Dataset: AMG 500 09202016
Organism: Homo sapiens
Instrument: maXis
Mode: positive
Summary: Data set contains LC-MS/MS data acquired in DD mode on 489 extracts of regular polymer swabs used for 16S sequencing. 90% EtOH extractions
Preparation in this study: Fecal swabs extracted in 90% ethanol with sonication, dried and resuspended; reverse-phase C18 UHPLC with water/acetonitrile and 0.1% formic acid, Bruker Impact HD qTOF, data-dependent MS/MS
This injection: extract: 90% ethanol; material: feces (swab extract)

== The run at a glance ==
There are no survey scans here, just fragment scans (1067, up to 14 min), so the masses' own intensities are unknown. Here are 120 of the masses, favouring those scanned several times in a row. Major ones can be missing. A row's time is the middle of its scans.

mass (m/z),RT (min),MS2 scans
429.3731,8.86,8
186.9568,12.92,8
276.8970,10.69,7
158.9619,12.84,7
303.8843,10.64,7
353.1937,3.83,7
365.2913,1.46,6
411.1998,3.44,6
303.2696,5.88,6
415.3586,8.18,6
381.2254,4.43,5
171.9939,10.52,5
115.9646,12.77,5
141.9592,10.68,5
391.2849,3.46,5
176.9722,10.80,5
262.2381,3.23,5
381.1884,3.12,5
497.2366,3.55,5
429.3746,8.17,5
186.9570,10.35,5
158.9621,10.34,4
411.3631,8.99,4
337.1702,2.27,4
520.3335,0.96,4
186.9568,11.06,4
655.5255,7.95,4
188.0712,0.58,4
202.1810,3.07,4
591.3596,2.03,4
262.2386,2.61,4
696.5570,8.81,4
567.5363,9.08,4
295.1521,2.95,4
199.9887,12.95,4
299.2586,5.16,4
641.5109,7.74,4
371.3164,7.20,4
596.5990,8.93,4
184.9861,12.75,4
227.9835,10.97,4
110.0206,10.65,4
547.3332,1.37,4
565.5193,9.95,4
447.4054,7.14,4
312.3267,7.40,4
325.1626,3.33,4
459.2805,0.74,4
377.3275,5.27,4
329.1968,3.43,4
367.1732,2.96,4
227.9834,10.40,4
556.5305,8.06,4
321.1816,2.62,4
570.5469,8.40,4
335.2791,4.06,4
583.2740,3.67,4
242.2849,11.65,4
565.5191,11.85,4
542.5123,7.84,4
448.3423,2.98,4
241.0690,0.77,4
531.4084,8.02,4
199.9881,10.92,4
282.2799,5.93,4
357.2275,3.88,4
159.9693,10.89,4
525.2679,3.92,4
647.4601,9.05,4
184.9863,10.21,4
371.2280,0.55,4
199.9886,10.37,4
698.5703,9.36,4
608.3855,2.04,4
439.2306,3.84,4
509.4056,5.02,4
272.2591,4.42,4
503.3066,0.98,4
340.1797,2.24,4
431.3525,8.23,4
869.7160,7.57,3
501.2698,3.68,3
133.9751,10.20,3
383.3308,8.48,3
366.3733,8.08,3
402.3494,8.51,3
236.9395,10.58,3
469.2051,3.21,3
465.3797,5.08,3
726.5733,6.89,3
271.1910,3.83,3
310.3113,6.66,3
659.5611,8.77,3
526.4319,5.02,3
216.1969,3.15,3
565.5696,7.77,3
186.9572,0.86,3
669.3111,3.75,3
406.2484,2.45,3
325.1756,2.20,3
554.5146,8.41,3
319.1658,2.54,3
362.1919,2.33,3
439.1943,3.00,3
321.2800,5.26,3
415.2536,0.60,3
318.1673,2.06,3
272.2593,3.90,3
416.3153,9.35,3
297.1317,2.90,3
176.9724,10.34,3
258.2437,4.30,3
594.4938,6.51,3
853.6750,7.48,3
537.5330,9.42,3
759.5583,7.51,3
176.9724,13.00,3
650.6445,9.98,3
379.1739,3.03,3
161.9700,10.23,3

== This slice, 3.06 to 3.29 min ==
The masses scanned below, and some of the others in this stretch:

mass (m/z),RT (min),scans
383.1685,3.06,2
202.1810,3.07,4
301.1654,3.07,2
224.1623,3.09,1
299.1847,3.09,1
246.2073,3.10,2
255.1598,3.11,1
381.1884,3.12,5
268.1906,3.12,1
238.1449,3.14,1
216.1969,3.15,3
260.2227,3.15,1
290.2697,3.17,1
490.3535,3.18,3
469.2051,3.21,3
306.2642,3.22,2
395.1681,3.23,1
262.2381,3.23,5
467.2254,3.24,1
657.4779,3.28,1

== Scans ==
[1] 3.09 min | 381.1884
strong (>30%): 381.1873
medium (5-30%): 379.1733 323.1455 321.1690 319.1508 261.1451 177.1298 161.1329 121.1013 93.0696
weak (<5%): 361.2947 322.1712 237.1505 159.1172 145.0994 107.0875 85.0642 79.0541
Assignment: C18H30NaO7+; most likely C18H30O7 as [M+Na]+. No structure assigned. Estimated probability 0.95.
Ranked candidates for C18H30O7 [M+Na]+:
2-[6-(2,4-diacetyloxybutyl)-3-methyloxan-2-yl]ethyl acetate, CC(=O)OCCC(CC1CCC(C)C(CCOC(C)=O)O1)OC(C)=O (0.15)
none of these (0.85)
Assigned peaks:
381.1873 precursor
323.1455 C15H24NaO6+ (loss of C3H6O)
321.1690 C16H26NaO5+ (loss of C2H4O2)
319.1508 C16H24NaO5+ (loss of C2H6O2)
261.1451 C14H22NaO3+ (loss of C4H8O4)
237.1505 C14H21O3+ (loss of C4H9NaO4)
161.1329 C12H17+
159.1172 C12H15+
121.1013 C9H13+
93.0696 C7H9+
85.0642 C5H9O+
79.0541 C6H7+

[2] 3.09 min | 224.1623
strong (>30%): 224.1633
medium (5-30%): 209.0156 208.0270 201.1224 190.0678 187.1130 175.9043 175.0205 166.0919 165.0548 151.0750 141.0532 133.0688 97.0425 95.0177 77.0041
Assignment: Composition C11H23NNaO2+; not identified further. This ion alone may not settle the call.

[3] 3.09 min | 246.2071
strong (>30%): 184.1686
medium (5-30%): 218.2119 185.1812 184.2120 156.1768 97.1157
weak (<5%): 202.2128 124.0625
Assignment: Ion formula probably C13H28NO3+. This scan alone may not settle the call.

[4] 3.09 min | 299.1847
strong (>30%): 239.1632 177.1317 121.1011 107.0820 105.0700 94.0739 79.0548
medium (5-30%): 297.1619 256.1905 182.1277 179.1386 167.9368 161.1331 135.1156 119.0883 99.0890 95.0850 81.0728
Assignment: Composition C16H27O5+; not identified further. Some main peaks are unassigned, so the spectrum may be mixed.

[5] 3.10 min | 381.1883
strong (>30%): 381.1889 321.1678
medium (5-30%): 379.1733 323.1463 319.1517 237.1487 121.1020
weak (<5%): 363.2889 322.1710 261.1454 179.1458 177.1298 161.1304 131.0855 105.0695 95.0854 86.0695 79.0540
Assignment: C18H30NaO7+; most likely C18H30O7 as [M+Na]+. No structure assigned. Estimated probability 0.96.
Ranked candidates for C18H30O7 [M+Na]+:
2-[6-(2,4-diacetyloxybutyl)-3-methyloxan-2-yl]ethyl acetate, CC(=O)OCCC(CC1CCC(C)C(CCOC(C)=O)O1)OC(C)=O (0.16)
none of these (0.84)
Assigned peaks:
381.1889 precursor
323.1463 C15H24NaO6+ (loss of C3H6O)
321.1678 C16H26NaO5+ (loss of C2H4O2)
319.1517 C16H24NaO5+ (loss of C2H6O2)
261.1454 C14H22NaO3+ (loss of C4H8O4)
237.1487 C14H21O3+ (loss of C4H9NaO4)
131.0855 C10H11+
121.1020 C9H13+
105.0695 C8H9+
95.0854 C7H11+
79.0540 C6H7+

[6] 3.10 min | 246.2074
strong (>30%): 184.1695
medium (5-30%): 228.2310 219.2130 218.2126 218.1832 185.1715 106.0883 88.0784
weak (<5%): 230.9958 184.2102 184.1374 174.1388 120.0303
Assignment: C13H28NO3+; most likely C13H27NO3 as [M+H]+. No structure assigned. This scan alone may not settle the call. Estimated probability 0.84.
Ranked candidates for C13H27NO3 [M+H]+:
N-[2-(2-hydroxyethoxy)ethyl]nonanamide, CCCCCCCCC(=O)NCCOCCO (0.28)
none of these (0.72)
Assigned peaks:
218.2126 C12H28NO2+ (loss of CO)
184.1695 C11H22NO+ (loss of C2H6O2)

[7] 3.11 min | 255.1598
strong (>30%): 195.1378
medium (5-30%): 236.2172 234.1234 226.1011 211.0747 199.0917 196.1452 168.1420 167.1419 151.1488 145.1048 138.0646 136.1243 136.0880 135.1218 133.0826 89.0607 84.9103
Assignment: Ion formula probably C14H23O4+. This scan alone may not settle the call. Estimated probability 0.84.
Assigned peaks:
195.1378 C12H19O2+ (loss of C2H4O2)
151.1488 C11H19+ (loss of C3H4O4)
136.0880 C9H12O+•

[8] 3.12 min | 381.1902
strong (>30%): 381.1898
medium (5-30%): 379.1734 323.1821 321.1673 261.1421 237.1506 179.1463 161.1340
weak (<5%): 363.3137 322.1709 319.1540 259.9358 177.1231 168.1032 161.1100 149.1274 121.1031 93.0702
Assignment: Composition C18H30NaO7+; not identified further. This scan alone may not settle the call.

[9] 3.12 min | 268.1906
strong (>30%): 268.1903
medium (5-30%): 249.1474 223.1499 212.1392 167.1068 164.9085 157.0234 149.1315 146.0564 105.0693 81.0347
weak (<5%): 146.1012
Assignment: Comes out with scan 6, and the two masses fit one molecule, C13H27NO3, as [M+H]+ there and [M+Na]+ here. Without that clue: Ion formula probably C15H26NO3+.

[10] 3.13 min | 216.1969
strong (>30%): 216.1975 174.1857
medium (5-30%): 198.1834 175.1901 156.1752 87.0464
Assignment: C12H26NO2+; most likely C12H25NO2 as [M+H]+. No structure assigned. Estimated probability 1.00.
Ranked candidates for C12H25NO2 [M+H]+:
CCCCCCCCN(CCO)C(C)=O (in silico) (0.20)
none of these (0.80)
Assigned peaks:
216.1975 precursor
174.1857 C10H24NO+ (loss of C2H2O)
156.1752 C10H22N+ (loss of C2H4O2)

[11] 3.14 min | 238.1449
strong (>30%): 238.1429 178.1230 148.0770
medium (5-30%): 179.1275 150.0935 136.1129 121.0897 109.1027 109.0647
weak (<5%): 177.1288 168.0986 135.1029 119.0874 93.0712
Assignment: C13H20NO3+; most likely C13H19NO3 as [M+H]+. No structure assigned. Estimated probability 0.82.
Assigned peaks:
238.1429 precursor
178.1230 C11H16NO+ (loss of C2H4O2)
177.1288 C12H17O+ (loss of CH3NO2)
148.0770 C9H10NO+ (loss of C4H10O2)
136.1129 C9H14N+ (loss of C4H6O3)
135.1029 C6H15O3+ (loss of C7H5N)
109.0647 C7H9O+ (loss of C6H11NO2)

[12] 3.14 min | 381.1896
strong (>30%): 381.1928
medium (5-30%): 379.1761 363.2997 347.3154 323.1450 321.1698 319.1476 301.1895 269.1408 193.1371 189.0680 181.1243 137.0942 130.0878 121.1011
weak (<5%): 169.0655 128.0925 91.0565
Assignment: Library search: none. No formula scored well. Precursor loses C2H4O2 to 321.1698. Fragments with one fitting formula: 121.1011 C9H13+.

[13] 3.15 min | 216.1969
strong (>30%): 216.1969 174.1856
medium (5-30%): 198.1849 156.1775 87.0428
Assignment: C12H26NO2+; most likely C12H25NO2 as [M+H]+. No structure assigned. This scan alone may not settle the call. Estimated probability 0.89.
Ranked candidates for C12H25NO2 [M+H]+:
CC(=O)NCCCCCCCCCCO (in silico) (0.13)
CCCCCCCCN(CCO)C(C)=O (in silico) (0.04)
none of these (0.83)
Assigned peaks:
216.1969 precursor
198.1849 C12H24NO+ (loss of H2O)
174.1856 C10H24NO+ (loss of C2H2O)

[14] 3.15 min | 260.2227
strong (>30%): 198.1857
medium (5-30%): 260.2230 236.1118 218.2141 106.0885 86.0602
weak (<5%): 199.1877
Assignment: C14H30NO3+; most likely C14H29NO3 as [M+H]+. No structure assigned. This scan alone may not settle the call. Estimated probability 0.70.
Ranked candidates for C14H29NO3 [M+H]+:
N-[2-(2-hydroxyethoxy)ethyl]decanamide, CCCCCCCCCC(=O)NCCOCCO (0.38)
N-[3-(2-hydroxyethoxy)propyl]nonanamide, CCCCCCCCC(=O)NCCCOCCO (0.03)
none of these (0.59)
Assigned peaks:
260.2230 precursor
198.1857 C12H24NO+ (loss of C2H6O2)
86.0602 C4H8NO+ (loss of C10H22O2)

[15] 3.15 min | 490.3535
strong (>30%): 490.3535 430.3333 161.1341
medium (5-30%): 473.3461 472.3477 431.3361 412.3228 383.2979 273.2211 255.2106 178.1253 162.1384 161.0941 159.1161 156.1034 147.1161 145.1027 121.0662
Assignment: C29H48NO5+; most likely C29H47NO5 as [M+H]+. No structure assigned. Estimated probability 0.91. Class: Steroids and steroid derivatives.
Ranked candidates for C29H47NO5 [M+H]+:
CC(=O)OC1CC(CO)CNC12OC1CC3C4CCC5CC(O)CCC5(C)C4CCC3(C)C1C2C (in silico) (0.15)
CC(=O)OC1CCC2(C)C(CCC3C2CCC2(C)C3CC3OC4(NCC(CO)CC4O)C(C)C32)C1 (in silico) (0.03)
none of these (0.82)
Assigned peaks:
490.3535 precursor
430.3333 C27H44NO3+ (loss of C2H4O2)
412.3228 C27H42NO2+ (loss of C2H6O3)
383.2979 C26H39O2+ (loss of C3H9NO3)
273.2211 C19H29O+
255.2106 C19H27+
156.1034 C8H14NO2+
121.0662 C8H9O+

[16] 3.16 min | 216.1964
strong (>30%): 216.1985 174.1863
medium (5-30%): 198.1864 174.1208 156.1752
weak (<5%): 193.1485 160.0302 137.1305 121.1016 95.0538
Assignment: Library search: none. Tentative formulas, best first: C12H26NO2+ 0.89. Top candidate: [M+H]+ of C12H25NO2. Assuming C12H26NO2+: fragments: 198.1864 C12H24NO+, 174.1863 C10H24NO+, 156.1752 C10H22N+, 121.1016 C9H13+. Precursor loses H2O to 198.1864, C2H2O to 174.1863, C2H4O2 to 156.1752.

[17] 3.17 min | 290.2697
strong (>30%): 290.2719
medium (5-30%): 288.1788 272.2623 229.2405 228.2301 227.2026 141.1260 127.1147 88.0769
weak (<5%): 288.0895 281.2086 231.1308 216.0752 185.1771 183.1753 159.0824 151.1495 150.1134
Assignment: Composition C16H36NO3+; not identified further. This scan alone may not settle the call.

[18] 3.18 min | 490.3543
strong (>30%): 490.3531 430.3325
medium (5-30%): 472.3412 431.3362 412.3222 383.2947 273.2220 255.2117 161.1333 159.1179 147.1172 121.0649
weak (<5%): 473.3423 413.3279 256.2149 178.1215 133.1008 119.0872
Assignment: Composition C29H48NO5+; not identified further. Estimated probability 1.00.
Assigned peaks:
490.3531 precursor
472.3412 C29H46NO4+ (loss of H2O)
430.3325 C27H44NO3+ (loss of C2H4O2)
412.3222 C27H42NO2+ (loss of C2H6O3)
383.2947 C26H39O2+ (loss of C3H9NO3)
273.2220 C19H29O+
255.2117 C19H27+
161.1333 C12H17+
159.1179 C12H15+
147.1172 C11H15+
133.1008 C10H13+
121.0649 C8H9O+

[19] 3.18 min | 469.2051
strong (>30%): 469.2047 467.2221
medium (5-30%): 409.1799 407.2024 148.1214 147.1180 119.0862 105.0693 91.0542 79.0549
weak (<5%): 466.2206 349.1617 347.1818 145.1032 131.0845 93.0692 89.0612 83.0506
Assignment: Ion formula probably C21H34NaO10+. This ion alone may not settle the call. Estimated probability 0.65.
Assigned peaks:
469.2047 precursor
407.2024 C20H32NaO7+ (loss of CH2O3)
349.1617 C17H26NaO6+ (loss of C4H8O4)
347.1818 C18H28NaO5+ (loss of C3H6O5)
147.1180 C11H15+
119.0862 C9H11+
105.0693 C8H9+
93.0692 C7H9+
91.0542 C7H7+
79.0549 C6H7+

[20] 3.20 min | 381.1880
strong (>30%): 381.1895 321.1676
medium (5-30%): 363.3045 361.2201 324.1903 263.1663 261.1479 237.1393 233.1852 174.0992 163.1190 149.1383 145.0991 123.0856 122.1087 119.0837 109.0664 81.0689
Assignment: Ion formula probably C18H30NaO7+.

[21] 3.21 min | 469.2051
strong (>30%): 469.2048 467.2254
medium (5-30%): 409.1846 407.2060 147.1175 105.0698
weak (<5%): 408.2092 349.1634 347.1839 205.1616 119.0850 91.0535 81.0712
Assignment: Ion formula probably C21H34NaO10+. This ion alone may not settle the call.

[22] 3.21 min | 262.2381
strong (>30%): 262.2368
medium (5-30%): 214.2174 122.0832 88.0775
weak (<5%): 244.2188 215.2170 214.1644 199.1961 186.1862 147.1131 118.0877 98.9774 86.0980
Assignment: Ion formula probably C14H32NO3+. This scan alone may not settle the call.

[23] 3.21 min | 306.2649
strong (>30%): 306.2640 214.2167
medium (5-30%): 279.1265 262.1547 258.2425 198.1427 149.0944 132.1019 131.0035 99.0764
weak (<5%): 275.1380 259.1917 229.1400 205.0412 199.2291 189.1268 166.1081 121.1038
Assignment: Ion formula probably C16H36NO4+. This scan alone may not settle the call.

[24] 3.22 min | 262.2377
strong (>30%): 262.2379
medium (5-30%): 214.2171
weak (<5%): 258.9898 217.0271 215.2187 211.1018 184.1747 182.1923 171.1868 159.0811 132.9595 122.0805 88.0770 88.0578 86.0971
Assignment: C14H32NO3+; most likely C14H31NO3 as [M+H]+. No structure assigned. This scan alone may not settle the call. Estimated probability 0.72.
Assigned peaks:
262.2379 precursor
214.2171 C13H28NO+ (loss of CH4O2)
122.0805 C4H12NO3+ (loss of C10H20)
88.0770 C4H10NO+ (loss of C10H22O2)
86.0971 C5H12N+ (loss of C9H20O3)

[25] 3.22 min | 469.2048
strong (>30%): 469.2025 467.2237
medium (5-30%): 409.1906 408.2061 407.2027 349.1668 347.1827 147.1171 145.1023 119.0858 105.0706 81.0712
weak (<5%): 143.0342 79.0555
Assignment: Ion formula probably C21H34NaO10+. This ion alone may not settle the call.

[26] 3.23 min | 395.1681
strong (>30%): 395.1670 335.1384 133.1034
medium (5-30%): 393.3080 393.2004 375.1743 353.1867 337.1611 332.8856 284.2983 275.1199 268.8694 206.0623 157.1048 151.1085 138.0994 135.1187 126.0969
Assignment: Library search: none. No formula scored well.

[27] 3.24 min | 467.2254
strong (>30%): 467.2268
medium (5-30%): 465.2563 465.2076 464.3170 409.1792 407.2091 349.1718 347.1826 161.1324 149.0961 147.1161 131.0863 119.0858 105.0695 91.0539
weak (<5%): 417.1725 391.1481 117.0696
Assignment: Ion formula probably C22H36NaO9+. This scan alone may not settle the call.

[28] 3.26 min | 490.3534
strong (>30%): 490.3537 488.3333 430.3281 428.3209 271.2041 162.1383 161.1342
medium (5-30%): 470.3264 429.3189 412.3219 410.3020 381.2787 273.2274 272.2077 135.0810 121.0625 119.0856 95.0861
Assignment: Composition C29H48NO5+; not identified further. This scan alone may not settle the call.

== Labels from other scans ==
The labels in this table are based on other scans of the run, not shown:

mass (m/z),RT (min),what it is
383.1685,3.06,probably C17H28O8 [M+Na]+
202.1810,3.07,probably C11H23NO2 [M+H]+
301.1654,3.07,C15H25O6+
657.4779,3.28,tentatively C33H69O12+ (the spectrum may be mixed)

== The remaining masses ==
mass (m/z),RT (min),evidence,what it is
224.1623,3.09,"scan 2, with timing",probably [M+Na]+ of the molecule that gives 202.1810 (C11H23NO2)
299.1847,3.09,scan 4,probably C16H27O5+ (the spectrum may be mixed)
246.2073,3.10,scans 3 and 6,probably C13H27NO3 [M+H]+
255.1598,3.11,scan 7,tentatively C14H23O4+
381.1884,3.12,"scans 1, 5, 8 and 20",probably C18H30O7 [M+Na]+
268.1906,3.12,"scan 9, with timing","tentatively C15H26NO3+, though it may just be [M+Na]+ of the molecule that gives 246.2073 (C13H27NO3)"
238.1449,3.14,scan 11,probably C13H19NO3 [M+H]+
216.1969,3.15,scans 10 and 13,probably C12H25NO2 [M+H]+
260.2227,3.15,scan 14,probably C14H29NO3 [M+H]+
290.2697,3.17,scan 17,probably C16H36NO3+
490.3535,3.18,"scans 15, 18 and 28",probably C29H47NO5 [M+H]+
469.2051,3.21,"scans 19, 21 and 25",tentatively C21H34NaO10+
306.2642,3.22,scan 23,tentatively C16H36NO4+
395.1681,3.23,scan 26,no label
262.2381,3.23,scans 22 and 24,probably C14H31NO3 [M+H]+
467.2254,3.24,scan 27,tentatively C22H36NaO9+

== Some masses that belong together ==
- At 3.07 min, 2 masses probably come from one molecule, C11H23NO2: 202.1810 [M+H]+ and 224.1623 [M+Na]+.